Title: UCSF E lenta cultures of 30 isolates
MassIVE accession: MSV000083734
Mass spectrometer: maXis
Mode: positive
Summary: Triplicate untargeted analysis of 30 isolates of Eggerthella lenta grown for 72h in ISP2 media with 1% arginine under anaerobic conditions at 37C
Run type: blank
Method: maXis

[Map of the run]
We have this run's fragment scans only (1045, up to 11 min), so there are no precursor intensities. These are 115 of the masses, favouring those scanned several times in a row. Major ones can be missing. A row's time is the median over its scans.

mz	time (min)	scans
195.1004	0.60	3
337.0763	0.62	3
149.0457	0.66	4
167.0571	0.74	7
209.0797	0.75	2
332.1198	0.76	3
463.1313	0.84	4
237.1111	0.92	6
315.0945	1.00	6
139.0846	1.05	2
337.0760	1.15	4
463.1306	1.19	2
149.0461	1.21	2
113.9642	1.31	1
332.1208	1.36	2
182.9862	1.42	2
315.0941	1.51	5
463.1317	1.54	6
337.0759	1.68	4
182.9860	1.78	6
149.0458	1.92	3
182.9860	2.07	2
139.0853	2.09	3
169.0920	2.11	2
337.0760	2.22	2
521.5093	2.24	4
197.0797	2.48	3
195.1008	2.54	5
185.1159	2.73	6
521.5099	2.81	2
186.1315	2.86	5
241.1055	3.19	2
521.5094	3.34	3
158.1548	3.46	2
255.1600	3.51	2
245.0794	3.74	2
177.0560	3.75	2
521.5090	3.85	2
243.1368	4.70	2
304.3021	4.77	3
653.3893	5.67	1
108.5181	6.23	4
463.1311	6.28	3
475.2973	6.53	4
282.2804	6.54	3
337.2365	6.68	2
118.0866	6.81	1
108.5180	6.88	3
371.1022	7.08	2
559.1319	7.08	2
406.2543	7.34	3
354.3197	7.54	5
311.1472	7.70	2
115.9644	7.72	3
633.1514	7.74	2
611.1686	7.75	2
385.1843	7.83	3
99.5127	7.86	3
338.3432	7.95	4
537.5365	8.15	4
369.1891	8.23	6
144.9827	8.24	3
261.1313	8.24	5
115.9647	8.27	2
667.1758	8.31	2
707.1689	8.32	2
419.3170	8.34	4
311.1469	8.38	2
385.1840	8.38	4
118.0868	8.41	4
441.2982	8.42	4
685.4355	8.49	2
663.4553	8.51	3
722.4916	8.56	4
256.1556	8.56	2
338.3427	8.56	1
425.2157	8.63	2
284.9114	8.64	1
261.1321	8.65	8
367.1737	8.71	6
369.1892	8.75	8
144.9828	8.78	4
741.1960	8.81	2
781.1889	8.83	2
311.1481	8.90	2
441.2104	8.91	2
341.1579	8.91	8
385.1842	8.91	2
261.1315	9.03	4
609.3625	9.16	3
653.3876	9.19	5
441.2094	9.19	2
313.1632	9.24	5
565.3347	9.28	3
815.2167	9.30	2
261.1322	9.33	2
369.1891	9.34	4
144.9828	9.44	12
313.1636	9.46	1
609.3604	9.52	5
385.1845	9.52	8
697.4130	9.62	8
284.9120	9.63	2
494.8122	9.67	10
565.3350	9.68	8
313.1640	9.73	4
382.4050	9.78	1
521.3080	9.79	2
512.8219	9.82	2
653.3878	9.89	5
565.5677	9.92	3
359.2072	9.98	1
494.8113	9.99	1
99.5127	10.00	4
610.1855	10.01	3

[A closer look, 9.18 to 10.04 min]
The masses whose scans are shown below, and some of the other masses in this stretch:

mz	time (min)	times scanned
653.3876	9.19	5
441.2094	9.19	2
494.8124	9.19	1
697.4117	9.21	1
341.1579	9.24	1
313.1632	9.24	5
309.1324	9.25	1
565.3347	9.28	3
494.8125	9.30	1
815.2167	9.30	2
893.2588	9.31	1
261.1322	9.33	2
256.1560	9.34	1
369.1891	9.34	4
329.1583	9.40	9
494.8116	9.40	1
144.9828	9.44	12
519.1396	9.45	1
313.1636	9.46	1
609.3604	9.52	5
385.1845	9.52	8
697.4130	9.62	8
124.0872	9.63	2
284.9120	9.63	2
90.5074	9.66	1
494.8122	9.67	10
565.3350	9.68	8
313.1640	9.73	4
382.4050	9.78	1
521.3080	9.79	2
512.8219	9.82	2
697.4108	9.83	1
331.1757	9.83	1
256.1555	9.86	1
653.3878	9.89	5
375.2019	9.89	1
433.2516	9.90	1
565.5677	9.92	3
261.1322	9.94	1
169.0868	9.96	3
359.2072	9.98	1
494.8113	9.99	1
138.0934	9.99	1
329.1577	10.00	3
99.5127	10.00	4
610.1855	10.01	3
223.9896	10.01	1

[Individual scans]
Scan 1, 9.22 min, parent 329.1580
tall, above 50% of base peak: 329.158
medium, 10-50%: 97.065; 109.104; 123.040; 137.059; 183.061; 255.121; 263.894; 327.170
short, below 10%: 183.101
Best ion formula, uncertain: C14H26NaO7+. Another ion of the same compound would help confirm this.

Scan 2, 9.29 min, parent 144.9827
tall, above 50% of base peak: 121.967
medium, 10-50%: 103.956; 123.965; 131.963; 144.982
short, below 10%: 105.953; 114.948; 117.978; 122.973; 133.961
Reads as inorganic or metal-containing ion. This scan alone may not settle the call.

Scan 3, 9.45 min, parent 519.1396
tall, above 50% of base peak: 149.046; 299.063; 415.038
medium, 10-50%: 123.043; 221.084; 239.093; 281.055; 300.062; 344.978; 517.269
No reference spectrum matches. Formula: undetermined.

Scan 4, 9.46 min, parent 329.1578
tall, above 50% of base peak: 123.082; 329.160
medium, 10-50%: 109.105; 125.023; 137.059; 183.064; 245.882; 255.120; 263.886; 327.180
Best ion formula, uncertain: C14H26NaO7+. Another ion of the same compound would help confirm this. Much of the strong signal is not assigned to this ion.

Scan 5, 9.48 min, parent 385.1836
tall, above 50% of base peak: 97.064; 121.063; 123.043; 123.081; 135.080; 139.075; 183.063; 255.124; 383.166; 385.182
Reads as siloxane background ion. This scan alone may not settle the call.

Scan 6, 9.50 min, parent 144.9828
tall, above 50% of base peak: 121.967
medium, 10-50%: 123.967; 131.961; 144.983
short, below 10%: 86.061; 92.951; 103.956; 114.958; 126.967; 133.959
Reads as inorganic or metal-containing ion.

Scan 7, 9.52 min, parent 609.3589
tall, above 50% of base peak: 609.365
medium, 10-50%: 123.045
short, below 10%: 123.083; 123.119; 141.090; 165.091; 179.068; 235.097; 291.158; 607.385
Best ion formula, uncertain: C31H54NaO10+. This scan alone may not settle the call.

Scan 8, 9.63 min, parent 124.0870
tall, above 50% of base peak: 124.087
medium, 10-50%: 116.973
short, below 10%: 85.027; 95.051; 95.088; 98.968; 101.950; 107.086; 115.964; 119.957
Best ion formula, uncertain: C6H10N3+.

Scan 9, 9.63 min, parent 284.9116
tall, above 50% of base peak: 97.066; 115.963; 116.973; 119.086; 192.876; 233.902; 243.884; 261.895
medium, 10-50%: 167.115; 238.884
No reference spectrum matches. Formula: undetermined.

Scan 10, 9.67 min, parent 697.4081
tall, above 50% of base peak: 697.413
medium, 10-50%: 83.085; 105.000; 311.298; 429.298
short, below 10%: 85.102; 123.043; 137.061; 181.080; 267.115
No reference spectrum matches. Formula: undetermined. Small ions: 85.102 C6H13+, 83.085 C6H11+.

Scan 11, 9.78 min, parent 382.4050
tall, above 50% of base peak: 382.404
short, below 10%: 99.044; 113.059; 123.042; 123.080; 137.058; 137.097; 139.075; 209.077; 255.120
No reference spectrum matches. Formula: undetermined. Small ions: 137.097 C9H13O+.

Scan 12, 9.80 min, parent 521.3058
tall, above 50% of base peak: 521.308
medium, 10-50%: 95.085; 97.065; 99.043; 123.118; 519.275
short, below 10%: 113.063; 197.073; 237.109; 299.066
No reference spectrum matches. Formula: undetermined.

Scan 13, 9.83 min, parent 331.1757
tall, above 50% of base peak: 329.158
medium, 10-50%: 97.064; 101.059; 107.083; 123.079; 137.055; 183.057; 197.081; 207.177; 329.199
Best ion formula, uncertain: C16H27O7+. Another ion of the same compound would help confirm this.

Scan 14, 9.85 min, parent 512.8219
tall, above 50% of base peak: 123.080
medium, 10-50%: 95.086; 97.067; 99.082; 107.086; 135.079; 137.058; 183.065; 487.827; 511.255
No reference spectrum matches. Formula: undetermined. Small ions: 107.086 C8H11+, 95.086 C7H11+.

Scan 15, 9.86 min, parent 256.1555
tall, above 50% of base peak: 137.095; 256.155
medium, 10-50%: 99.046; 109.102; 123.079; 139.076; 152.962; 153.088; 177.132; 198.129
Best ion formula, uncertain: C13H22NO4+.

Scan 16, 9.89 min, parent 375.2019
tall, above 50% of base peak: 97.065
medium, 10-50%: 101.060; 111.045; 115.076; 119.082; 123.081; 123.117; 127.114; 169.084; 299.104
Best ion formula, uncertain: C18H31O8+. Much of the strong signal is not assigned to this ion.

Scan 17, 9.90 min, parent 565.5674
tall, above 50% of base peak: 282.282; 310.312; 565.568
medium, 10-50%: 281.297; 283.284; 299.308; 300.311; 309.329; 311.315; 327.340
Ion C36H73N2O2+, likely [M+H]+ of C36H72N2O2; structure open. This scan alone may not settle the call.
Peak formulas, by exact mass:
- 281.297 = C18H37N2+
- 299.308 = C18H39N2O+
- 309.329 = C20H41N2+
- 310.312 = C20H40NO+
- 565.568 = C36H73N2O2+ precursor
Candidates for C36H72N2O2 [M+H]+, with the chance of each:
- N-[2-(hexadecanoylamino)ethyl]octadecanamide, CCCCCCCCCCCCCCCCCC(=O)NCCNC(=O)CCCCCCCCCCCCCCC 21%
- N-[4-(hexadecanoylamino)butyl]hexadecanamide, CCCCCCCCCCCCCCCC(=O)NCCCCNC(=O)CCCCCCCCCCCCCCC 13%
- none of these 66%

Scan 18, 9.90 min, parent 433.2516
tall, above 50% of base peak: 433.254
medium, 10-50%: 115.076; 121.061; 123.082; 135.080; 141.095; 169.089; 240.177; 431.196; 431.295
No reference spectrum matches. Formula: undetermined. Small ions: 123.082 C8H11O+, 115.076 C6H11O2+.

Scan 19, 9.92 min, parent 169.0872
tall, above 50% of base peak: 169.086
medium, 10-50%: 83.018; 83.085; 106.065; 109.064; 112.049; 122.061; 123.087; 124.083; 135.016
Ion formula C9H13O3+; adduct and structure open. This scan alone may not settle the call.

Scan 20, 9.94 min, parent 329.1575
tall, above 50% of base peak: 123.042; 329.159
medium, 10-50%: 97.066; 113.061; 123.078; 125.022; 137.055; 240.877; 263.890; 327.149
Best ion formula, uncertain: C14H26NaO7+. Another ion of the same compound would help confirm this.

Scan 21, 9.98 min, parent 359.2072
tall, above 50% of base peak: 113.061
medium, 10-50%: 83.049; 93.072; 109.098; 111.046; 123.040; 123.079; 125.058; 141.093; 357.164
Best ion formula, uncertain: C18H31O7+. Much of the strong signal is not assigned to this ion.

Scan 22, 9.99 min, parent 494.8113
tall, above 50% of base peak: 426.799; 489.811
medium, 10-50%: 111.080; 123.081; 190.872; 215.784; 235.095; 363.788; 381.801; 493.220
Reads as inorganic or metal-containing ion.

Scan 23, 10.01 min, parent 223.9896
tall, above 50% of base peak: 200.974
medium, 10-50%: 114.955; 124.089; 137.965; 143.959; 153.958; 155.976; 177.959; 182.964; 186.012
Reads as inorganic or metal-containing ion.

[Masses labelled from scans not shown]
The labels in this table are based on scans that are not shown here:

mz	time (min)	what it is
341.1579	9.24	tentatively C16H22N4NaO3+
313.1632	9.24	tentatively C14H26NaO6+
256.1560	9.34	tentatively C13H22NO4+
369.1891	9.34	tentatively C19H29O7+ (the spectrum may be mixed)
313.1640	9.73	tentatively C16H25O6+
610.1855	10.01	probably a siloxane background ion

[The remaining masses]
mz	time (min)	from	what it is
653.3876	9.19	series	probably an ethoxylated polymer, in a series 44.026 Da apart in neutral mass
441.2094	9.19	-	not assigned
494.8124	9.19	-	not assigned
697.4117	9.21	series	probably an ethoxylated polymer, in a series 44.026 Da apart in neutral mass
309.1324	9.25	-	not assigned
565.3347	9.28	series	probably an ethoxylated polymer, in a series 44.026 Da apart in neutral mass
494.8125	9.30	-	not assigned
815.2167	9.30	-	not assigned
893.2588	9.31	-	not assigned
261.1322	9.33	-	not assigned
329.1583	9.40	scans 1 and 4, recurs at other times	tentatively C14H26NaO7+ (perhaps background, or a peak's tail)
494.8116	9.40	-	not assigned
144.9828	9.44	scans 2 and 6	probably an inorganic or metal-containing ion
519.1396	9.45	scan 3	not assigned
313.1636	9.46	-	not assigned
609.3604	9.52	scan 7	tentatively C31H54NaO10+, in a PEG-type series, so probably a contaminant
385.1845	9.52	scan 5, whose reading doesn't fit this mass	not assigned
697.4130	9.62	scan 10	not assigned
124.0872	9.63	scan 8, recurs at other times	tentatively C6H10N3+ (perhaps background, or a peak's tail)
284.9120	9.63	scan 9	not assigned
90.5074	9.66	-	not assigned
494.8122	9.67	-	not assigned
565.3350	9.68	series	probably an ethoxylated polymer, in a series 44.026 Da apart in neutral mass
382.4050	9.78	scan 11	not assigned
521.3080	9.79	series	probably an ethoxylated polymer, in a series 44.026 Da apart in neutral mass
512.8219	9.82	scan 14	not assigned
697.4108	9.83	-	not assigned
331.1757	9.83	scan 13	tentatively C16H27O7+
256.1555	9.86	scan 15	tentatively C13H22NO4+
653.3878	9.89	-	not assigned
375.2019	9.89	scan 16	tentatively C18H31O8+ (the spectrum may be mixed)
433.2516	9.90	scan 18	not assigned
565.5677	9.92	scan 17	probably C36H72N2O2 [M+H]+
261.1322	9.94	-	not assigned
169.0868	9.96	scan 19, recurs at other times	probably C9H13O3+ (perhaps background, or a peak's tail)
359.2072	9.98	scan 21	tentatively C18H31O7+ (the spectrum may be mixed)
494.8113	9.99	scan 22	probably an inorganic or metal-containing ion
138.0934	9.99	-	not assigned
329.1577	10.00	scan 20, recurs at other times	tentatively C14H26NaO7+ (perhaps background, or a peak's tail)
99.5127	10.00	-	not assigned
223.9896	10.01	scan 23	probably an inorganic or metal-containing ion